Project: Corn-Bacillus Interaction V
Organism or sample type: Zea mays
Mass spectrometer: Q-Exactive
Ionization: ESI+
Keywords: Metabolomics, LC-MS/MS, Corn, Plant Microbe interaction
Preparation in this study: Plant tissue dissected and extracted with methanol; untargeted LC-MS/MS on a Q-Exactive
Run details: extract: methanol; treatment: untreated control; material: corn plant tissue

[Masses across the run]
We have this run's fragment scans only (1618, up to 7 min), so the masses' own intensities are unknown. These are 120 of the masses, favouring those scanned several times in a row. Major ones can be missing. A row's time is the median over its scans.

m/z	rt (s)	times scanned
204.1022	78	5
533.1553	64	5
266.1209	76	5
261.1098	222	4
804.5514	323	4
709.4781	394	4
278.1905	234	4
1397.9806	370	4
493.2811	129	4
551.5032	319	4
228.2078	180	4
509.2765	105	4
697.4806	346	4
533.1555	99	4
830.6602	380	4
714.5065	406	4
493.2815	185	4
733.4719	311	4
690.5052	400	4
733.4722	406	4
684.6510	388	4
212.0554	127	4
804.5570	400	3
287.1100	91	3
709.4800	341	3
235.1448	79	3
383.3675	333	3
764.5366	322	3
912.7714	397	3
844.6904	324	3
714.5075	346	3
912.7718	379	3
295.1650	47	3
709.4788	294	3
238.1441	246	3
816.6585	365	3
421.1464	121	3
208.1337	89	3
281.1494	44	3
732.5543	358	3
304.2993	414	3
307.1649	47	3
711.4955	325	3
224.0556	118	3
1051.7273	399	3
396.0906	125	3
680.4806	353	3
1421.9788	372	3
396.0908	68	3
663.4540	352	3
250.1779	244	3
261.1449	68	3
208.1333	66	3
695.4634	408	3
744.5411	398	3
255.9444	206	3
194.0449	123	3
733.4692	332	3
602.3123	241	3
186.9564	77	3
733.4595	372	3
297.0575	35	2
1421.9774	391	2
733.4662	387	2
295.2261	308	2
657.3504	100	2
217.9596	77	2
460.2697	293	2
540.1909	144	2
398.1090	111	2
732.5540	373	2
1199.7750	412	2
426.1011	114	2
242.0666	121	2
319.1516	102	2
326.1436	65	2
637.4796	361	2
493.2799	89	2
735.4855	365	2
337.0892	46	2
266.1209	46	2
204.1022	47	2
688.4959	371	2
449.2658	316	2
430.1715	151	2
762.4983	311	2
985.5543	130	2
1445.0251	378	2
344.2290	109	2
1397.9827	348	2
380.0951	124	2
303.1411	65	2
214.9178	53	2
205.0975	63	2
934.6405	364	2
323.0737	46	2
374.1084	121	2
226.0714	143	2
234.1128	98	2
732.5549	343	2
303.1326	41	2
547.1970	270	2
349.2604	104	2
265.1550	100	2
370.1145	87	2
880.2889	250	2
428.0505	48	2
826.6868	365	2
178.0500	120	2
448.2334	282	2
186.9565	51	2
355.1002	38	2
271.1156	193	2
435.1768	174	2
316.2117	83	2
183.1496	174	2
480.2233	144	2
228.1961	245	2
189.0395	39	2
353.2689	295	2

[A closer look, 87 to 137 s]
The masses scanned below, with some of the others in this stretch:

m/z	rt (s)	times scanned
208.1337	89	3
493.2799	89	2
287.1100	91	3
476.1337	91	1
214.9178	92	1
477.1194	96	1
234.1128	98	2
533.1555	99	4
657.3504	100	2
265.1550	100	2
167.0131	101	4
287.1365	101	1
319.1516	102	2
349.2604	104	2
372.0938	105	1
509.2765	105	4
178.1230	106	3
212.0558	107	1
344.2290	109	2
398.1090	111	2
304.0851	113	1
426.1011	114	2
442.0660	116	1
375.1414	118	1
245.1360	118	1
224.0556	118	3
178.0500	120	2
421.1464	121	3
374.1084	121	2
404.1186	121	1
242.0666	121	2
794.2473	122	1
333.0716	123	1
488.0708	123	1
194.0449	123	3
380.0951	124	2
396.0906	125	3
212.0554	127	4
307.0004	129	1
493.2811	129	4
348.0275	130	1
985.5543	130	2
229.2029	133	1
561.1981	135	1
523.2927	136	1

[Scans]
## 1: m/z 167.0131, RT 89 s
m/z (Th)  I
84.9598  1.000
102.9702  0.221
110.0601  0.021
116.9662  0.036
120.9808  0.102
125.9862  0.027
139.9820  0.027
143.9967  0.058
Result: Reads as inorganic or metal-containing ion.

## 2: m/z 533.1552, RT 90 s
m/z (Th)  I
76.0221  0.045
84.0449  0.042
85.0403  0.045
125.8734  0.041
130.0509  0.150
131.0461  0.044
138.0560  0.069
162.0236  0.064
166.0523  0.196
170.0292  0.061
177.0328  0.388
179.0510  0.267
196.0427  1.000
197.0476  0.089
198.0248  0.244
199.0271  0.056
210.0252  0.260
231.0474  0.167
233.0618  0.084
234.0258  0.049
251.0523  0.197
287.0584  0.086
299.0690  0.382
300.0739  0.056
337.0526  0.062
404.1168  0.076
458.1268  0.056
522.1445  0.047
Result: C20H29N4O11S+; most likely C20H28N4O11S as [M+H]+. No structure assigned. Likely class: Carboxylic acids and derivatives.
Peak assignments: 299.0690 = C12H15N2O5S+ | 234.0258 = C7H8NO8+ | 233.0618 = C4H13N2O9+ | 231.0474 = C13H11O2S+ | 210.0252 = C5H8NO8+ | 198.0248 = C4H8NO8+ | 196.0427 = C9H10NO2S+ | 179.0510 = C8H9N3S+• | 170.0292 = C3H8NO7+ | 131.0461 = C4H7N2O3+ | 130.0509 = C5H8NO3+ | 85.0403 = C3H5N2O+ | 84.0449 = C4H6NO+ | 76.0221 = C2H6NS+

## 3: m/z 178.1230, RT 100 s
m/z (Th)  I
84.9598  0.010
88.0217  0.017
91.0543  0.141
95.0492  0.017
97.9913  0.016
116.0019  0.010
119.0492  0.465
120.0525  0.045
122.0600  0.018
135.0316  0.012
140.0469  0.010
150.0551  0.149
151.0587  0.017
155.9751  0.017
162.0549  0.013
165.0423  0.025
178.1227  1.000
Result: The ion is C11H16NO+.
Peak assignments: 178.1227 = precursor | 119.0492 = C8H7O+ loss of C3H9N | 91.0543 = C7H7+ loss of C4H9NO

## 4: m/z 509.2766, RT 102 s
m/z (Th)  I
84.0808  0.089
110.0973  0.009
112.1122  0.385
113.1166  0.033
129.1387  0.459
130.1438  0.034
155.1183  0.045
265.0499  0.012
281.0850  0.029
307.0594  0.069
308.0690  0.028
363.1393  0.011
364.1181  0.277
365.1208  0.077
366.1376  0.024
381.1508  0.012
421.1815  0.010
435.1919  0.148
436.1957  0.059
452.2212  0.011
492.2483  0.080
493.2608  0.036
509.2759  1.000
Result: C28H37N4O5+; most likely C28H36N4O5 as [M+H]+. No structure assigned.
Peak assignments: 509.2759 = precursor | 492.2483 = C28H34N3O5+ loss of NH3 | 435.1919 = C25H27N2O5+ loss of C3H10N2 | 364.1181 = C21H18NO5+ | 307.0594 = C18H11O5+ | 155.1183 = C8H15N2O+ | 129.1387 = C7H17N2+ | 112.1122 = C7H14N+ | 84.0808 = C5H10N+

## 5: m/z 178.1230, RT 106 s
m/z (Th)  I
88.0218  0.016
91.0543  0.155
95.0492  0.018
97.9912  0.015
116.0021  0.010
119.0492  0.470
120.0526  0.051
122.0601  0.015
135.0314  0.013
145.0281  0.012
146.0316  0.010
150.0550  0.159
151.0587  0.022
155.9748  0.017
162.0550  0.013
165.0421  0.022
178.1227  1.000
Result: The ion is C11H16NO+.
Peak assignments: 178.1227 = precursor | 119.0492 = C8H7O+ loss of C3H9N | 91.0543 = C7H7+ loss of C4H9NO

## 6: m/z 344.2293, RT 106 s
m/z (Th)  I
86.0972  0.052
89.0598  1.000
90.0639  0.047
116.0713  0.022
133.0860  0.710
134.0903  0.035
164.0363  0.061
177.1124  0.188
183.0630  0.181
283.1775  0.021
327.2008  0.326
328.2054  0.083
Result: [M+NH4]+ of C14H30O8: heptaethylene glycol, OCCOCCOCCOCCOCCOCCOCCO.
Peak assignments: 327.2008 = C14H31O8+ loss of NH3 | 177.1124 = C8H17O4+ (*CCOCCOCCOCCO) | 133.0860 = C6H13O3+ (*CCOCCOCCO) | 89.0598 = C4H9O2+ (*CCOCCO)
Structure candidates for C14H30O8 [M+NH4]+, most likely first: heptaethylene glycol, OCCOCCOCCOCCOCCOCCOCCO 95% | other 5%

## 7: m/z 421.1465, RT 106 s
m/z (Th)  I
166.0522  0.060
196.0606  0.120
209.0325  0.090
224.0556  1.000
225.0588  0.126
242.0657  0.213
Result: C16H25N2O11+; most likely C16H21NO11 as [M+NH4]+. No structure assigned.
Peak assignments: 242.0657 = C10H12NO6+ | 224.0556 = C10H10NO5+ | 196.0606 = C9H10NO4+

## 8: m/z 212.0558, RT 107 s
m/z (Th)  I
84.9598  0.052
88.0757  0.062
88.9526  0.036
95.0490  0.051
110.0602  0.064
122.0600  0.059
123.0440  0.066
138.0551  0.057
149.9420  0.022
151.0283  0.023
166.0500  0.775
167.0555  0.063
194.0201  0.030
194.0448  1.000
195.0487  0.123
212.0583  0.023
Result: The ion is C9H10NO5+.
Peak assignments: 194.0448 = C9H8NO4+ loss of H2O | 166.0500 = C8H8NO3+ loss of CH2O2 | 138.0551 = C7H8NO2+ loss of C2H2O3 | 123.0440 = C7H7O2+ loss of C2H3NO3 | 122.0600 = C7H8NO+ loss of C2H2O4 | 110.0602 = C6H8NO+ | 95.0490 = C6H7O+

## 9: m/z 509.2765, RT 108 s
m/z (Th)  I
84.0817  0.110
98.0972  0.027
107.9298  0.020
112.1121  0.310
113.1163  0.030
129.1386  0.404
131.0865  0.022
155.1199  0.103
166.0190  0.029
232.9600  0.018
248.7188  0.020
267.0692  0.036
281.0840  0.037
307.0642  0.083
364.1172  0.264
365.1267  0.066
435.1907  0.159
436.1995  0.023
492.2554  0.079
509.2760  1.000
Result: C28H37N4O5+; most likely C28H36N4O5 as [M+H]+. No structure assigned.
Peak assignments: 509.2760 = precursor | 435.1907 = C25H27N2O5+ loss of C3H10N2 | 365.1267 = C21H19NO5+• | 364.1172 = C21H18NO5+ | 131.0865 = C10H11+ | 129.1386 = C7H17N2+ | 112.1121 = C7H14N+ | 98.0972 = C6H12N+ | 84.0817 = C5H10N+

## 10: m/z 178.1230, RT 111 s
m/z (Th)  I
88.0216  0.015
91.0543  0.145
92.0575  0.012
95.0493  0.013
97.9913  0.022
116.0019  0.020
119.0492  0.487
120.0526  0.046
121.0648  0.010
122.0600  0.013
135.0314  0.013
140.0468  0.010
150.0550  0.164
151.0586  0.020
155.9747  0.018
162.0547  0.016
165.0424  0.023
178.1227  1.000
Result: The ion is C11H16NO+.
Peak assignments: 178.1227 = precursor | 119.0492 = C8H7O+ loss of C3H9N | 91.0543 = C7H7+ loss of C4H9NO

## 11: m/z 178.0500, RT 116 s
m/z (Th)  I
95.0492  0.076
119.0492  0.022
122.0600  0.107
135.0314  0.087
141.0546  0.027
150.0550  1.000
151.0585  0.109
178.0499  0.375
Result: The ion is C9H8NO3+. May be an in-source fragment.
Peak assignments: 178.0499 = precursor | 150.0550 = C8H8NO2+ loss of CO | 122.0600 = C7H8NO+ loss of C2O2 | 95.0492 = C6H7O+ loss of C3HNO2

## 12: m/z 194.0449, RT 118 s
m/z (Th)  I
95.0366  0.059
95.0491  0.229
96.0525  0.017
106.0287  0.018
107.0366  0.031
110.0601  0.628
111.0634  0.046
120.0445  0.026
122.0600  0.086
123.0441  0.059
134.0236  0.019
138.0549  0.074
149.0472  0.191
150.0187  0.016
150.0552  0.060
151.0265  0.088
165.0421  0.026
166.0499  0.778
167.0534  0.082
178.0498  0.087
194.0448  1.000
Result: The ion is C9H8NO4+.
Peak assignments: 194.0448 = precursor | 166.0499 = C8H8NO3+ loss of CO | 151.0265 = C7H5NO3+• | 150.0552 = C8H8NO2+ loss of CO2 | 149.0472 = C8H7NO2+• | 138.0549 = C7H8NO2+ loss of C2O2 | 123.0441 = C7H7O2+ loss of C2HNO2 | 122.0600 = C7H8NO+ loss of C2O3 | 110.0601 = C6H8NO+ loss of C3O3 | 95.0491 = C6H7O+ loss of C3HNO3

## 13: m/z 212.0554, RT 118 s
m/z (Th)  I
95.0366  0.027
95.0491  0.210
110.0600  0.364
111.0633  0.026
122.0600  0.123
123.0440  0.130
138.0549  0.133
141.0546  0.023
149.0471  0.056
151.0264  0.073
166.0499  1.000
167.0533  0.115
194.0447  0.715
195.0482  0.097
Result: The ion is C9H10NO5+.
Peak assignments: 194.0447 = C9H8NO4+ loss of H2O | 166.0499 = C8H8NO3+ loss of CH2O2 | 138.0549 = C7H8NO2+ loss of C2H2O3 | 123.0440 = C7H7O2+ loss of C2H3NO3 | 122.0600 = C7H8NO+ loss of C2H2O4 | 110.0600 = C6H8NO+ | 95.0491 = C6H7O+

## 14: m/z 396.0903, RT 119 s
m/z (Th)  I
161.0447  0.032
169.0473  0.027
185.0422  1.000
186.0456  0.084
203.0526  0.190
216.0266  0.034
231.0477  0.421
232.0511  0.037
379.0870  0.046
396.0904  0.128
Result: Likely DIMBOA + O-Hex, COc1ccc2c(c1)OC(OC1OC(CO)C(O)C(O)C1O)C(=O)N2O or a close isomer (C15H19NO10, [M+Na]+).
Peak assignments: 396.0904 = precursor | 231.0477 = C7H12NaO7+ | 203.0526 = C6H12NaO6+ | 185.0422 = C6H10NaO5+

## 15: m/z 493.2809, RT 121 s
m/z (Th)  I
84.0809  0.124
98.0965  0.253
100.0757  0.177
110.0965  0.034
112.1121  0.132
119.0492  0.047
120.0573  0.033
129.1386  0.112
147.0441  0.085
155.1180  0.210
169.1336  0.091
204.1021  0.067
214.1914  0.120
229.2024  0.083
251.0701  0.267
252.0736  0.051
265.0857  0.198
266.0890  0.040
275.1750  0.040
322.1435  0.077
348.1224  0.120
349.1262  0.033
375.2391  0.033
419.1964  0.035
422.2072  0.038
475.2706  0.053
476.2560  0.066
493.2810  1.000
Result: C28H37N4O4+; most likely C28H36N4O4 as [M+H]+. No structure assigned.
Peak assignments: 493.2810 = precursor | 476.2560 = C28H34N3O4+ loss of NH3 | 475.2706 = C28H35N4O3+ loss of H2O | 422.2072 = C24H28N3O4+ loss of C4H9N | 419.1964 = C25H27N2O4+ loss of C3H10N2 | 375.2391 = C20H31N4O3+ | 348.1224 = C21H18NO4+ | 322.1435 = C20H20NO3+ | 275.1750 = C16H23N2O2+ | 265.0857 = C17H13O3+ | 251.0701 = C16H11O3+ | 229.2024 = C11H25N4O+ | 214.1914 = C11H24N3O+ | 204.1021 = C12H14NO2+ | 169.1336 = C9H17N2O+ | 155.1180 = C8H15N2O+ | 147.0441 = C9H7O2+ | 129.1386 = C7H17N2+ | 120.0573 = C8H8O+• | 119.0492 = C8H7O+ | 112.1121 = C7H14N+ | 110.0965 = C7H12N+ | 100.0757 = C5H10NO+ | 98.0965 = C6H12N+ | 84.0809 = C5H10N+
Structure candidates for C28H36N4O4 [M+H]+, most likely first: O=C1C2c3cc(ccc3OC2c2ccc(O)cc2)C2CC(O)=NCCCN1CCCCNCCCN2 28% | O=C1CC2NCCCNCCCCN(CCCN1)C(=O)C=Cc1ccc(O)c(c1)Oc1ccc2cc1 17% | O=C1CC2NCCCCNCCCN(CCCN1)C(=O)C1c3cc2ccc3OC1c1ccc(O)cc1 5% | O=C1CC2NCCCNCCCCN(CCCN1)C(=O)C1c3c(cccc32)OC1c1ccc(O)cc1 4% | other 46%

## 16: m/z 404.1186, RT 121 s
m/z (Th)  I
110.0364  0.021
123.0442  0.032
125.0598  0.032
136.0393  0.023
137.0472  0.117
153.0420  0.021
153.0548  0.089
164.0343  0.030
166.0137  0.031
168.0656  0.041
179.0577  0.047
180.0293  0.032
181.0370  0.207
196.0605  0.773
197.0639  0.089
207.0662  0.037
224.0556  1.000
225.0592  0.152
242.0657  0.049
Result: This mass peaks at the same time as that of scan 7, and together they fit one molecule, C16H21NO11, as [M+NH4]+ there and [M+H]+ here. [M+H]+ of C16H21NO11; a weak lead is COc1ccc2c(c1OC)OC(OC1OC(CO)C(O)C(O)C1O)C(=O)N2O or something close to it.
Peak assignments: 242.0657 = C10H12NO6+ | 224.0556 = C10H10NO5+ | 196.0605 = C9H10NO4+ | 181.0370 = C8H7NO4+• | 168.0656 = C8H10NO3+ | 153.0548 = C8H9O3+ | 137.0472 = C7H7NO2+•

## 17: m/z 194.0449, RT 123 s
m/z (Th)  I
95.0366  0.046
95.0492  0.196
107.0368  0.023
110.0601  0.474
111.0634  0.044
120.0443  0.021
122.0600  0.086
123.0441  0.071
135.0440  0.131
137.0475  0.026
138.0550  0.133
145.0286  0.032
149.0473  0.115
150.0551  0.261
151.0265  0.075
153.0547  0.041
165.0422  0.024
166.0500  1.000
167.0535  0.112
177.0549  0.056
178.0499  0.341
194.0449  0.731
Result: The ion is C9H8NO4+.
Peak assignments: 194.0449 = precursor | 166.0500 = C8H8NO3+ loss of CO | 150.0551 = C8H8NO2+ loss of CO2 | 149.0473 = C8H7NO2+• | 138.0550 = C7H8NO2+ loss of C2O2 | 135.0440 = C8H7O2+ loss of CHNO2 | 123.0441 = C7H7O2+ loss of C2HNO2 | 122.0600 = C7H8NO+ loss of C2O3 | 110.0601 = C6H8NO+ loss of C3O3 | 95.0492 = C6H7O+ loss of C3HNO3

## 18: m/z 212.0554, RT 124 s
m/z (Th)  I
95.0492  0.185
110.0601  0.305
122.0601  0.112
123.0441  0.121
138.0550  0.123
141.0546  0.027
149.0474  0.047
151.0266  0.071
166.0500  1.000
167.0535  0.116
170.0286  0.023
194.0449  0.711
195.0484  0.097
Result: The ion is C9H10NO5+.
Peak assignments: 194.0449 = C9H8NO4+ loss of H2O | 166.0500 = C8H8NO3+ loss of CH2O2 | 138.0550 = C7H8NO2+ loss of C2H2O3 | 123.0441 = C7H7O2+ loss of C2H3NO3 | 122.0601 = C7H8NO+ loss of C2H2O4 | 110.0601 = C6H8NO+ | 95.0492 = C6H7O+

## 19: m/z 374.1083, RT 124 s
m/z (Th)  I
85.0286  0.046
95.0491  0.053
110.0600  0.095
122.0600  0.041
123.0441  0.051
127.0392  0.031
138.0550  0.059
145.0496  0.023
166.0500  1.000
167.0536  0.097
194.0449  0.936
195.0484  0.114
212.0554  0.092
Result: Comes out with scan 14, and together they fit one molecule, C15H19NO10, as [M+Na]+ there and [M+H]+ here. [M+H]+ of C15H19NO10. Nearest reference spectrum DIMBOA + O-Hex, COc1ccc2c(c1)OC(OC1OC(CO)C(O)C(O)C1O)C(=O)N2O; the fit is partial, so an isomer is as likely.
Peak assignments: 212.0554 = C9H10NO5+ | 194.0449 = C9H8NO4+ | 166.0500 = C8H8NO3+ | 138.0550 = C7H8NO2+ | 122.0600 = C7H8NO+ | 110.0600 = C6H8NO+ | 95.0491 = C6H7O+ | 85.0286 = C4H5O2+

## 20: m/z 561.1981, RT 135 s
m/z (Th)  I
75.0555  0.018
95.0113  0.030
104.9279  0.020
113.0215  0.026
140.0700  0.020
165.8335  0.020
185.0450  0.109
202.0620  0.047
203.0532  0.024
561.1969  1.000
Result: C26H34NaO12+; most likely C26H34O12 as [M+Na]+. No structure assigned. A better scan would help confirm this.
Peak assignments: 561.1969 = precursor | 203.0532 = C6H12NaO6+ | 202.0620 = C12H10O3+• | 185.0450 = C8H9O5+ | 113.0215 = C3H6NaO3+ | 95.0113 = C3H4NaO2+

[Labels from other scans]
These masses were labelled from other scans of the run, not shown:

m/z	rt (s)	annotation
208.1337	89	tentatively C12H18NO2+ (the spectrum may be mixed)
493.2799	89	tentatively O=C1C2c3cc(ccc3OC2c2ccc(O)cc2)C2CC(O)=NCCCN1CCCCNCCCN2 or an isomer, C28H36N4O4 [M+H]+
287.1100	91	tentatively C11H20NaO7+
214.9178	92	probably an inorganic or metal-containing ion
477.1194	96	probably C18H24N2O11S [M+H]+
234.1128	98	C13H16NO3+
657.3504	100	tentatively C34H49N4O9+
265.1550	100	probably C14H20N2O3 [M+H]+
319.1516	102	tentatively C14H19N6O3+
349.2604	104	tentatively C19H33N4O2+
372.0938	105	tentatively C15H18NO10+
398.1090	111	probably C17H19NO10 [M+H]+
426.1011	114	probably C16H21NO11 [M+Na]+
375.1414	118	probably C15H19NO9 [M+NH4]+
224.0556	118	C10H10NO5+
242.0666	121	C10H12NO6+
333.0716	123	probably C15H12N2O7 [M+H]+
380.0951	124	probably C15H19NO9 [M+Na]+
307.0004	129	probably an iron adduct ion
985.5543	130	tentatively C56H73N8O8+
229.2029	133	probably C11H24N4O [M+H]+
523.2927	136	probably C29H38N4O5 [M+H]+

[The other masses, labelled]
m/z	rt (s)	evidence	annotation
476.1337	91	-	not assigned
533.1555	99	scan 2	probably C20H28N4O11S [M+H]+
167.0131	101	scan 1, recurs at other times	probably an inorganic or metal-containing ion (perhaps background, or a peak's tail)
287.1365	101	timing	probably [M+Na]+ of the molecule that gives 265.1550 (C14H20N2O3)
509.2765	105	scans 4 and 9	probably C28H36N4O5 [M+H]+
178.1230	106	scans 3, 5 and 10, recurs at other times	C11H16NO+ (perhaps background, or a peak's tail)
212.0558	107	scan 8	C9H10NO5+
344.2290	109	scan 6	heptaethylene glycol, C14H30O8 [M+NH4]+, usually a lab contaminant
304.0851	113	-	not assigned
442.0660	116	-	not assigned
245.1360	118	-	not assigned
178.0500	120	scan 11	C9H8NO3+
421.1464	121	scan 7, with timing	probably [M+NH4]+ of the molecule that gives 404.1186 (C16H21NO11)
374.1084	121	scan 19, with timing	probably [M+H]+ of the molecule that gives 396.0906 (likely DIMBOA + O-Hex or an isomer)
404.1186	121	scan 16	tentatively COc1ccc2c(c1OC)OC(OC1OC(CO)C(O)C(O)C1O)C(=O)N2O or an isomer, C16H21NO11 [M+H]+
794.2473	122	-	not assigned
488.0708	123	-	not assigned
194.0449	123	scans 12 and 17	C9H8NO4+
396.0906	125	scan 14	likely DIMBOA + O-Hex or an isomer, C15H19NO10 [M+Na]+
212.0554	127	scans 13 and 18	C9H10NO5+
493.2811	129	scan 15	probably C28H36N4O4 [M+H]+
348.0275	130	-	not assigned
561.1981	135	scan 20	probably C26H34O12 [M+Na]+

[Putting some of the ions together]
- At 100 s, 2 masses probably come from one molecule, C14H20N2O3: 265.1550 [M+H]+ and 287.1365 [M+Na]+.
- At 121 s, 2 masses probably come from one molecule, tentatively COc1ccc2c(c1OC)OC(OC1OC(CO)C(O)C(O)C1O)C(=O)N2O or an isomer (C16H21NO11): 404.1186 [M+H]+ and 421.1464 [M+NH4]+.
- At 125 s, 2 masses probably come from one molecule, likely DIMBOA + O-Hex or an isomer (C15H19NO10): 396.0906 [M+Na]+ and 374.1084 [M+H]+.